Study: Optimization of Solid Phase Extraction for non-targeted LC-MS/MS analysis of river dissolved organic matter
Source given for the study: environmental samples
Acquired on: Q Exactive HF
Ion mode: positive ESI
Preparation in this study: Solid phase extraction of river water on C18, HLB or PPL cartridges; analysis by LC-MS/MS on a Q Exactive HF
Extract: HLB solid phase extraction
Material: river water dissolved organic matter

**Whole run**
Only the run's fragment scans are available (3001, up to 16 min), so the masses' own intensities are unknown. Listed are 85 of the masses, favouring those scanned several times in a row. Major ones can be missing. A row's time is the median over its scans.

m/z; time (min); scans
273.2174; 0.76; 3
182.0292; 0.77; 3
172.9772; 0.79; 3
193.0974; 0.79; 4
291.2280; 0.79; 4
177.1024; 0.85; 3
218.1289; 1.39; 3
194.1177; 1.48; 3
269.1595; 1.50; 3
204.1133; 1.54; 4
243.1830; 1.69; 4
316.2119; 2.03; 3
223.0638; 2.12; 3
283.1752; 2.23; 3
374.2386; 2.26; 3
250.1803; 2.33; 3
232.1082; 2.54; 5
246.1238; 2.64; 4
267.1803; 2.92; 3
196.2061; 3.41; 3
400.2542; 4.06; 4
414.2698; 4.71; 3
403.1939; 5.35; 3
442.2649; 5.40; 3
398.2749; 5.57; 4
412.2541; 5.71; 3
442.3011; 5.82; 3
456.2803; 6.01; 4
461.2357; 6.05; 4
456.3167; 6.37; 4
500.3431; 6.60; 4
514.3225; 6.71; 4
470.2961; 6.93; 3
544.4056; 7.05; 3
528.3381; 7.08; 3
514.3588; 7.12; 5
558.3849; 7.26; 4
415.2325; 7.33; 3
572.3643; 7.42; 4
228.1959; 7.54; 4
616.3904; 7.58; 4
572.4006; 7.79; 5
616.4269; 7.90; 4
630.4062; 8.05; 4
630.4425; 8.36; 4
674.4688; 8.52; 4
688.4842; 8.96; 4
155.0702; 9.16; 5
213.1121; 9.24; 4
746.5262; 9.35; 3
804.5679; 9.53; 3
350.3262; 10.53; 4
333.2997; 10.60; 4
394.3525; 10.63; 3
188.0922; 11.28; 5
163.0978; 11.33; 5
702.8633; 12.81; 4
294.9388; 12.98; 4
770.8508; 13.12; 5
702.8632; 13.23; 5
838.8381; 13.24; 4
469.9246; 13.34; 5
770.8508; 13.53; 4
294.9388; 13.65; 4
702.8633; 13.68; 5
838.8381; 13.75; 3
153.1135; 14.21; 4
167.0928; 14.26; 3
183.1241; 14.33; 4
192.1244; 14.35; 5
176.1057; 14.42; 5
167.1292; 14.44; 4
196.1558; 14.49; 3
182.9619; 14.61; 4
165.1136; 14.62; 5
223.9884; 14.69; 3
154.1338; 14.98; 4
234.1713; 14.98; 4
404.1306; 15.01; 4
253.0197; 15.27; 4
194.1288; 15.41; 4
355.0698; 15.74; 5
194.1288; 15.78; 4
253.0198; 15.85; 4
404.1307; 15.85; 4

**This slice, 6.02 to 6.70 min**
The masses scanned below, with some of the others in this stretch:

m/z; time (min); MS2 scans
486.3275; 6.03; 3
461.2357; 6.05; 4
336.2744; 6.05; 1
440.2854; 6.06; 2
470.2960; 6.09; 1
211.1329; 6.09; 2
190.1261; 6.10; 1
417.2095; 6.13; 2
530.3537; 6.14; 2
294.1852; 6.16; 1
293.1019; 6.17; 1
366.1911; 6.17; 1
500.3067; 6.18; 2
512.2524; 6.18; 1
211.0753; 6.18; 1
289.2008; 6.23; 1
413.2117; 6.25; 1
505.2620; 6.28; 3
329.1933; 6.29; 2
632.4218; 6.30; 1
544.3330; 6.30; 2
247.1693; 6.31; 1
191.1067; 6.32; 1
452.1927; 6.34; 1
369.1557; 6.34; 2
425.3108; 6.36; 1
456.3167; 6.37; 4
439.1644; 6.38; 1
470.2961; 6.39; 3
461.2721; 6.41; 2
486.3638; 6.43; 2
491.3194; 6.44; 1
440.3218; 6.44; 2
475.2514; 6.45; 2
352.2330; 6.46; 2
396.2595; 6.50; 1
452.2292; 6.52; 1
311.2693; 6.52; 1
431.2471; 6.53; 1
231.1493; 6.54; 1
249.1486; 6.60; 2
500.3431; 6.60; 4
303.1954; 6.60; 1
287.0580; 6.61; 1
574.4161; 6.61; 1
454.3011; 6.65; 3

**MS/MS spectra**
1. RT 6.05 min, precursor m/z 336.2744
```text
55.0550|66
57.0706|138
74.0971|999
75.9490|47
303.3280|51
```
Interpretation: Ion formula probably C17H38NO5+. (p = 0.80).
Peak formulas, by exact mass: m/z 55.0550 C4H7+; m/z 57.0706 C4H9+; m/z 74.0971 C4H12N+

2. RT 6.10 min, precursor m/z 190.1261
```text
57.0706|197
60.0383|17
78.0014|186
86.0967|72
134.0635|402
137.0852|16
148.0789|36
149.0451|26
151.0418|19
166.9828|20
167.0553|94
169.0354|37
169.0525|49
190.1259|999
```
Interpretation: Ion C9H20NOS+, likely [M+H]+ of C9H19NOS; structure open. (p = 0.88).
Peak formulas, by exact mass: m/z 57.0706 C4H9+; m/z 78.0014 CH4NOS+; m/z 86.0967 C5H12N+; m/z 134.0635 C5H12NOS+; m/z 148.0789 C6H14NOS+; m/z 190.1259 C9H20NOS+ (precursor)

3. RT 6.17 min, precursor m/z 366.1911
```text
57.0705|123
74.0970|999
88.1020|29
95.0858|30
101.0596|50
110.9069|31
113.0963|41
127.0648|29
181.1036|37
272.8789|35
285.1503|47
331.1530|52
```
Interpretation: Ion formula probably C19H28NO6+. (p = 0.87).
Peak formulas, by exact mass: m/z 57.0705 C4H9+; m/z 74.0970 C4H12N+; m/z 101.0596 C5H9O2+; m/z 113.0963 C7H13O+

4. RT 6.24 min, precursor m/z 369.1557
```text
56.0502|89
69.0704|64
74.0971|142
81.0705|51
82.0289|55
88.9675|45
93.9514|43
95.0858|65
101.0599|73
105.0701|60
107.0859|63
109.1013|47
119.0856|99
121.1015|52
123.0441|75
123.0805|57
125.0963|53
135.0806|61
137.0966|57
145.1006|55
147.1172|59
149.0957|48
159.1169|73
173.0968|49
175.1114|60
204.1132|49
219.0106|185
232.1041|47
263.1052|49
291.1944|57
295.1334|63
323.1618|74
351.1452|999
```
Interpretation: Ion formula probably C19H21N4O4+. (p = 0.63).
Peak formulas, by exact mass: m/z 56.0502 C3H6N+; m/z 69.0704 C5H9+; m/z 74.0971 C4H12N+; m/z 81.0705 C6H9+; m/z 82.0289 C4H4NO+; m/z 95.0858 C7H11+; m/z 101.0599 C5H9O2+; m/z 105.0701 C8H9+; m/z 107.0859 C8H11+; m/z 109.1013 C8H13+; m/z 119.0856 C9H11+; m/z 121.1015 C9H13+; m/z 123.0441 C7H7O2+; m/z 123.0805 C8H11O+; m/z 125.0963 C8H13O+; m/z 135.0806 C9H11O+; m/z 137.0966 C9H13O+; m/z 145.1006 C11H13+; m/z 147.1172 C11H15+; m/z 149.0957 C10H13O+; m/z 159.1169 C12H15+; m/z 173.0968 C12H13O+; m/z 175.1114 C12H15O+; m/z 204.1132 C11H14N3O+; m/z 351.1452 C19H19N4O3+

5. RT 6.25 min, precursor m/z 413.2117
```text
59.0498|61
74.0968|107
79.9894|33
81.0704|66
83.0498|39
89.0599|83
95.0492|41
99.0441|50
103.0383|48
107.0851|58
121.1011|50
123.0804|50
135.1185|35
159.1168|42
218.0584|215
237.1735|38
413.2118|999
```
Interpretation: By mass alone: 159.1168 C12H15+, 123.0804 C8H11O+, 121.1011 C9H13+, 99.0441 C5H7O2+, 95.0492 C6H7O+, 89.0599 C4H9O2+, 81.0704 C6H9+, 74.0968 C4H12N+. Possible markers: 89.0599 (polyethylene glycol unit). Formula: undetermined. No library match.

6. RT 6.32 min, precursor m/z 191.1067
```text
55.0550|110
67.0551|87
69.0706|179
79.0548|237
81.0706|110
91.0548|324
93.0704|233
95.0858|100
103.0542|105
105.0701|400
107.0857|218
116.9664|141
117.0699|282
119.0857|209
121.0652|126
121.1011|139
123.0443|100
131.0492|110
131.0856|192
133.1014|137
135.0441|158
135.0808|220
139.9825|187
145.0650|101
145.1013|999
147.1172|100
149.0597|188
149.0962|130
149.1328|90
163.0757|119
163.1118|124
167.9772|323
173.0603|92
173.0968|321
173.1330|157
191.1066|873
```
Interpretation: [M+H]+ of C12H14O2, probably CCC=Cc1oc(O)c2c1CCC=C2. (p = 0.71).
Chance of each structure for C12H14O2 [M+H]+: CCC=Cc1oc(O)c2c1CCC=C2: 71%; other: 29%
Peak formulas, by exact mass: m/z 55.0550 C4H7+; m/z 67.0551 C5H7+; m/z 69.0706 C5H9+; m/z 79.0548 C6H7+; m/z 81.0706 C6H9+; m/z 91.0548 C7H7+; m/z 93.0704 C7H9+; m/z 95.0858 C7H11+; m/z 103.0542 C8H7+; m/z 105.0701 C8H9+; m/z 107.0857 C8H11+; m/z 117.0699 C9H9+; m/z 119.0857 C9H11+; m/z 121.0652 C8H9O+; m/z 121.1011 C9H13+; m/z 123.0443 C7H7O2+; m/z 131.0492 C9H7O+; m/z 131.0856 C10H11+; m/z 133.1014 C10H13+; m/z 135.0441 C8H7O2+; m/z 135.0808 C9H11O+; m/z 145.0650 C10H9O+; m/z 145.1013 C11H13+; m/z 147.1172 C11H15+; m/z 149.0597 C9H9O2+; m/z 149.0962 C10H13O+; m/z 163.0757 C10H11O2+; m/z 163.1118 C11H15O+; m/z 173.0968 C12H13O+; m/z 191.1066 C12H15O2+ (precursor)

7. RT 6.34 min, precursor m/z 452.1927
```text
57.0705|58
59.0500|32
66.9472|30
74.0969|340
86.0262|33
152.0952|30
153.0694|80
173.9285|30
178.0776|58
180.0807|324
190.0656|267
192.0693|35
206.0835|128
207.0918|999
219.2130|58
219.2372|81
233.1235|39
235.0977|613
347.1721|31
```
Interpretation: Ion C23H26N5O5+, likely [M+H]+ of C23H25N5O5; structure open. (p = 0.88).
Chance of each structure for C23H25N5O5 [M+H]+: CC(C)C(C(=O)O)N(Cc1ccc(-c2ccccc2-c2nn[nH]n2)cc1)C(=O)CCC(=O)O (in silico): 12%; other: 88%
Peak formulas, by exact mass: m/z 57.0705 C4H9+; m/z 74.0969 C4H12N+; m/z 153.0694 C12H9+; m/z 180.0807 C13H10N+; m/z 190.0656 C14H8N+; m/z 206.0835 C14H10N2+•; m/z 207.0918 C14H11N2+

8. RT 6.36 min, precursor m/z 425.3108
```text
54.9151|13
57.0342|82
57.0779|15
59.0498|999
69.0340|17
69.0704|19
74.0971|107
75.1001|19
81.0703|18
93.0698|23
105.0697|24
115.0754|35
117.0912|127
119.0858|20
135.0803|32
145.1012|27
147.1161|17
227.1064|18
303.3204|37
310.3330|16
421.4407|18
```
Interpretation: [M+H]+ of C21H44O8; a weak lead is CC(O)COCC(C)OCC(C)OCC(C)OCC(C)OCC(C)OCC(C)O or something close to it. (p = 0.52). Class: Organooxygen compounds.
Peak formulas, by exact mass: m/z 57.0342 C3H5O+; m/z 59.0498 C3H7O+; m/z 117.0912 C6H13O2+

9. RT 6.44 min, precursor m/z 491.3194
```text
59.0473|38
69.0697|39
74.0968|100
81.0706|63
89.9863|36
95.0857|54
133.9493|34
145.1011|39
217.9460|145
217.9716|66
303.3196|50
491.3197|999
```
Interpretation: Ion formula C23H48NaO9+; adduct and structure open. This ion alone may not settle the call.

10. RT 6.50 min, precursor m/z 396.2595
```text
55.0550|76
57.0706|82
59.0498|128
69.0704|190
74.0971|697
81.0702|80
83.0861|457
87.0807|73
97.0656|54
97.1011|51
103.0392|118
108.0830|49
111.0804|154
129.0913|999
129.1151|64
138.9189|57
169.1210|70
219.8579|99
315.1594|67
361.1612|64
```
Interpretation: Ion formula probably C18H38NO8+. (p = 0.65).
Peak formulas, by exact mass: m/z 55.0550 C4H7+; m/z 57.0706 C4H9+; m/z 59.0498 C3H7O+; m/z 69.0704 C5H9+; m/z 81.0702 C6H9+; m/z 83.0861 C6H11+; m/z 87.0807 C5H11O+; m/z 97.0656 C6H9O+; m/z 97.1011 C7H13+; m/z 103.0392 C4H7O3+; m/z 111.0804 C7H11O+; m/z 129.0913 C7H13O2+

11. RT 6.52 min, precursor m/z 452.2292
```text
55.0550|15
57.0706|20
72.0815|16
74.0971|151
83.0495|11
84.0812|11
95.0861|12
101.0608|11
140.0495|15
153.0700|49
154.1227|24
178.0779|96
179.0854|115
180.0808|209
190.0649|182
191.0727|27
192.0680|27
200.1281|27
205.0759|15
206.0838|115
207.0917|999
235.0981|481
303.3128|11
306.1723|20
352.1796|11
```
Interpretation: Neutral formula C24H29N5O4 ([M+H]+); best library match Valeryl-4-hydroxyvalsartan, SMILES CC(O)CCC(=O)N(Cc1ccc(-c2ccccc2-c2nn[nH]n2)cc1)C(C(=O)O)C(C)C.
Peak formulas, by exact mass: m/z 55.0550 C4H7+; m/z 72.0815 C4H10N+ valine immonium; m/z 84.0812 C5H10N+; m/z 101.0608 C5H9O2+; m/z 140.0495 C10H6N+; m/z 153.0700 C12H9+; m/z 154.1227 C9H16NO+; m/z 179.0854 C14H11+; m/z 180.0808 C13H10N+; m/z 190.0649 C14H8N+; m/z 200.1281 C10H18NO3+; m/z 205.0759 C14H9N2+; m/z 206.0838 C14H10N2+•; m/z 207.0917 C14H11N2+; m/z 235.0981 C14H11N4+

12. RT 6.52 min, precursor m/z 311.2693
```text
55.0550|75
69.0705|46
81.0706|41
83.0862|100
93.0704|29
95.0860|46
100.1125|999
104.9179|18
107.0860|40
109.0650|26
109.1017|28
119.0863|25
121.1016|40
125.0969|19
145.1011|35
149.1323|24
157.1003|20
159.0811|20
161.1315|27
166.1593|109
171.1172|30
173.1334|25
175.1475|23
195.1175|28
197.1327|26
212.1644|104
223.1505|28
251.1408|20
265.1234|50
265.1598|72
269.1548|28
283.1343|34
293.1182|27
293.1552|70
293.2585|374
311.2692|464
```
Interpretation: Ion formula C18H35N2O2+; adduct and structure open. (p = 0.99).
Peak formulas, by exact mass: m/z 55.0550 C4H7+; m/z 69.0705 C5H9+; m/z 81.0706 C6H9+; m/z 83.0862 C6H11+; m/z 95.0860 C7H11+; m/z 100.1125 C6H14N+; m/z 107.0860 C8H11+; m/z 166.1593 C11H20N+; m/z 212.1644 C12H22NO2+; m/z 293.2585 C18H33N2O+; m/z 311.2692 C18H35N2O2+ (precursor)

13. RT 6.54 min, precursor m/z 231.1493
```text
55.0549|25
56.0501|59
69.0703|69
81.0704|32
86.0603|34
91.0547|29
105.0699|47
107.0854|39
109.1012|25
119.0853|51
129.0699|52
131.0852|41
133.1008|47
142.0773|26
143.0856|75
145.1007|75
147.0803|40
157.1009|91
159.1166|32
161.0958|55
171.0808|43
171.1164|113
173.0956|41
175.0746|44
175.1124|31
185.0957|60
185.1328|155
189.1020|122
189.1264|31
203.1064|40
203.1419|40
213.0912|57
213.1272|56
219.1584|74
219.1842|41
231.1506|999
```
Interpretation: Ion formula C14H19N2O+; adduct and structure open. (p = 0.94).
Peak formulas, by exact mass: m/z 55.0549 C4H7+; m/z 56.0501 C3H6N+; m/z 69.0703 C5H9+; m/z 81.0704 C6H9+; m/z 86.0603 C4H8NO+; m/z 91.0547 C7H7+; m/z 105.0699 C8H9+; m/z 107.0854 C8H11+; m/z 109.1012 C8H13+; m/z 119.0853 C9H11+; m/z 129.0699 C10H9+; m/z 131.0852 C10H11+; m/z 133.1008 C10H13+; m/z 142.0773 C11H10+•; m/z 143.0856 C11H11+; m/z 145.1007 C11H13+; m/z 147.0803 C10H11O+; m/z 157.1009 C12H13+; m/z 159.1166 C12H15+; m/z 161.0958 C11H13O+; m/z 171.0808 C12H11O+; m/z 171.1164 C13H15+; m/z 173.0956 C12H13O+; m/z 175.1124 C12H15O+; m/z 185.0957 C13H13O+; m/z 189.1020 C11H13N2O+; m/z 231.1506 C14H19N2O+ (precursor)

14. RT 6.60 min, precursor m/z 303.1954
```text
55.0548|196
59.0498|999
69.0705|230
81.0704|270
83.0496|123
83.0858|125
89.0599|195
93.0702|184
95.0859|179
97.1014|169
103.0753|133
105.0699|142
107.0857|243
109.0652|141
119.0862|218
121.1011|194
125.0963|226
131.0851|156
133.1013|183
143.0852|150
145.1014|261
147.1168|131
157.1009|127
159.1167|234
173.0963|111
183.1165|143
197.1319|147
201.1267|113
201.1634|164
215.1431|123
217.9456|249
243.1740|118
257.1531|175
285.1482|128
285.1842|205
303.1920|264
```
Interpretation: Ion C19H27O3+, likely [M+H]+ of C19H26O3; structure open. (p = 0.76).
Peak formulas, by exact mass: m/z 55.0548 C4H7+; m/z 59.0498 C3H7O+; m/z 69.0705 C5H9+; m/z 81.0704 C6H9+; m/z 83.0496 C5H7O+; m/z 83.0858 C6H11+; m/z 93.0702 C7H9+; m/z 95.0859 C7H11+; m/z 97.1014 C7H13+; m/z 103.0753 C5H11O2+; m/z 105.0699 C8H9+; m/z 107.0857 C8H11+; m/z 109.0652 C7H9O+; m/z 119.0862 C9H11+; m/z 121.1011 C9H13+; m/z 125.0963 C8H13O+; m/z 131.0851 C10H11+; m/z 133.1013 C10H13+; m/z 143.0852 C11H11+; m/z 145.1014 C11H13+; m/z 147.1168 C11H15+; m/z 157.1009 C12H13+; m/z 159.1167 C12H15+; m/z 173.0963 C12H13O+; m/z 183.1165 C14H15+; m/z 197.1319 C15H17+; m/z 201.1267 C14H17O+; m/z 201.1634 C15H21+; m/z 215.1431 C15H19O+; m/z 243.1740 C17H23O+; m/z 257.1531 C17H21O2+

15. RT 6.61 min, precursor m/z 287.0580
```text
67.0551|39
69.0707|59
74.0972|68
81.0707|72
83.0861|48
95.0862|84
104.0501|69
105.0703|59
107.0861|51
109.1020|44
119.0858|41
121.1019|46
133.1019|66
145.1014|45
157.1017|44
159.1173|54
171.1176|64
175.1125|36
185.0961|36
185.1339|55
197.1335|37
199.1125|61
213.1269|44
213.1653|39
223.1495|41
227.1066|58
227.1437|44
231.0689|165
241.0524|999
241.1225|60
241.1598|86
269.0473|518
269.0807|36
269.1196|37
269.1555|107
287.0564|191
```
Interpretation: Ion formula C15H12ClN2O2+; adduct and structure open. A better scan would help confirm this. (p = 0.94).
Peak formulas, by exact mass: m/z 104.0501 C7H6N+; m/z 105.0703 C8H9+; m/z 231.0689 C13H12ClN2+; m/z 241.0524 C14H10ClN2+; m/z 269.0473 C15H10ClN2O+; m/z 287.0564 C15H12ClN2O2+ (precursor)

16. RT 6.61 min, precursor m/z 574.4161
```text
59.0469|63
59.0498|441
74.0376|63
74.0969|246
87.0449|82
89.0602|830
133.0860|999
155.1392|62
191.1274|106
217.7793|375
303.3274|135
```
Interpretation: Ion formula probably C27H60NO11+. (p = 0.89).
Peak formulas, by exact mass: m/z 59.0498 C3H7O+; m/z 87.0449 C4H7O2+; m/z 89.0602 C4H9O2+; m/z 133.0860 C6H13O3+; m/z 191.1274 C9H19O4+

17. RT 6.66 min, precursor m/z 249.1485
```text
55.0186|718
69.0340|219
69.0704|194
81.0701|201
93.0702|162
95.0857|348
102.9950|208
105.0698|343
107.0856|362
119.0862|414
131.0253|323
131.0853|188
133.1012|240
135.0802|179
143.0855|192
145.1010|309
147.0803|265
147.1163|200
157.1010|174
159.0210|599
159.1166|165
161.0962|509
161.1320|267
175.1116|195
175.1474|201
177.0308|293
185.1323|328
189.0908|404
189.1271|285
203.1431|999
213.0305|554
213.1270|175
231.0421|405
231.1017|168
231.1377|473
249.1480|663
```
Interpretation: Ion C15H21O3+, likely [M+H]+ of C15H20O3; structure open. (p = 0.77).
Peak formulas, by exact mass: m/z 55.0186 C3H3O+; m/z 69.0340 C4H5O+; m/z 69.0704 C5H9+; m/z 81.0701 C6H9+; m/z 93.0702 C7H9+; m/z 95.0857 C7H11+; m/z 105.0698 C8H9+; m/z 107.0856 C8H11+; m/z 119.0862 C9H11+; m/z 131.0853 C10H11+; m/z 133.1012 C10H13+; m/z 135.0802 C9H11O+; m/z 143.0855 C11H11+; m/z 145.1010 C11H13+; m/z 147.0803 C10H11O+; m/z 147.1163 C11H15+; m/z 157.1010 C12H13+; m/z 159.1166 C12H15+; m/z 161.0962 C11H13O+; m/z 161.1320 C12H17+; m/z 175.1116 C12H15O+; m/z 185.1323 C14H17+; m/z 189.0908 C12H13O2+; m/z 189.1271 C13H17O+; m/z 203.1431 C14H19O+; m/z 213.1270 C15H17O+; m/z 231.1377 C15H19O2+; m/z 249.1480 C15H21O3+ (precursor)

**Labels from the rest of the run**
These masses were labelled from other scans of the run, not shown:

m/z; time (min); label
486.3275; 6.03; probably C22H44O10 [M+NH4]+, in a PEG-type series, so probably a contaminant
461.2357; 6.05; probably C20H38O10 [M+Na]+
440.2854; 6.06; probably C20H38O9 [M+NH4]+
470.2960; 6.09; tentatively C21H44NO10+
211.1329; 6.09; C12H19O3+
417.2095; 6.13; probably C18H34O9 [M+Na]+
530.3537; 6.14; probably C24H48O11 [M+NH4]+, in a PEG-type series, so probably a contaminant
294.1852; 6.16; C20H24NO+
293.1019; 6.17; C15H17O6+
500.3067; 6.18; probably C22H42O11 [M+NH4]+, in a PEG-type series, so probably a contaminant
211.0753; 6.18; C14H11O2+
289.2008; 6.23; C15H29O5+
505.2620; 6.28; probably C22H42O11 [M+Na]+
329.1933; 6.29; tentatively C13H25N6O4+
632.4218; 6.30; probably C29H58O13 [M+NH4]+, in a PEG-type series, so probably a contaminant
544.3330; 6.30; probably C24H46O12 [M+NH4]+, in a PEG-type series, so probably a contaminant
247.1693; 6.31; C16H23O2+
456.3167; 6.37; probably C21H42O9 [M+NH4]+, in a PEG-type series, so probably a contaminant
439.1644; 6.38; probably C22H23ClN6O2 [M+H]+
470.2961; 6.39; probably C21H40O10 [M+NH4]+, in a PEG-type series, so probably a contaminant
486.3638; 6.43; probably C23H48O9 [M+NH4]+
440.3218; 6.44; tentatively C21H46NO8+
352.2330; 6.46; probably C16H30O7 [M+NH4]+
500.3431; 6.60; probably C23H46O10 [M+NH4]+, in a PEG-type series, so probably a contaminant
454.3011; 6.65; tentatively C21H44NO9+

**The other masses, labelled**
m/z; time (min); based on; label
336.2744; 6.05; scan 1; tentatively C17H38NO5+
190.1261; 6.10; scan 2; probably C9H19NOS [M+H]+
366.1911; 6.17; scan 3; tentatively C19H28NO6+
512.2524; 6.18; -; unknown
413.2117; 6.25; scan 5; unknown
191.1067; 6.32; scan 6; likely CCC=Cc1oc(O)c2c1CCC=C2, C12H14O2 [M+H]+
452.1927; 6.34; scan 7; probably C23H25N5O5 [M+H]+
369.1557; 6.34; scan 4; tentatively C19H21N4O4+
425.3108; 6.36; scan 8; tentatively CC(O)COCC(C)OCC(C)OCC(C)OCC(C)OCC(C)OCC(C)O or an isomer, C21H44O8 [M+H]+, usually a lab contaminant
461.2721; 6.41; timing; probably [M+Na]+ of the molecule that gives 456.3167 (C21H42O9), in a PEG-type series, so probably a contaminant
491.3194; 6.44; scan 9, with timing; probably [M+Na]+ of the molecule that gives 486.3638 (C23H48O9)
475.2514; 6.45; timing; probably [M+Na]+ of the molecule that gives 470.2961 (C21H40O10), in a PEG-type series, so probably a contaminant
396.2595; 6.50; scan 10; tentatively C18H38NO8+
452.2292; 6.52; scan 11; putatively Valeryl-4-hydroxyvalsartan, C24H29N5O4 [M+H]+
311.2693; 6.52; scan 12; C18H35N2O2+
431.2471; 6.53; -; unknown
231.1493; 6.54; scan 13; C14H19N2O+
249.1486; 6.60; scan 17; probably C15H20O3 [M+H]+
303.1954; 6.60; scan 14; probably C19H26O3 [M+H]+
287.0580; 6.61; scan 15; probably C15H12ClN2O2+
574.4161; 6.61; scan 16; tentatively C27H60NO11+

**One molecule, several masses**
- At 6.37 min, 2 masses probably come from one molecule, C21H42O9, in a PEG-type series, so probably a contaminant: 456.3167 [M+NH4]+ and 461.2721 [M+Na]+.
- At 6.39 min, 2 masses probably come from one molecule, C21H40O10, in a PEG-type series, so probably a contaminant: 470.2961 [M+NH4]+ and 475.2514 [M+Na]+.
- At 6.43 min, 2 masses probably come from one molecule, C23H48O9: 486.3638 [M+NH4]+ and 491.3194 [M+Na]+.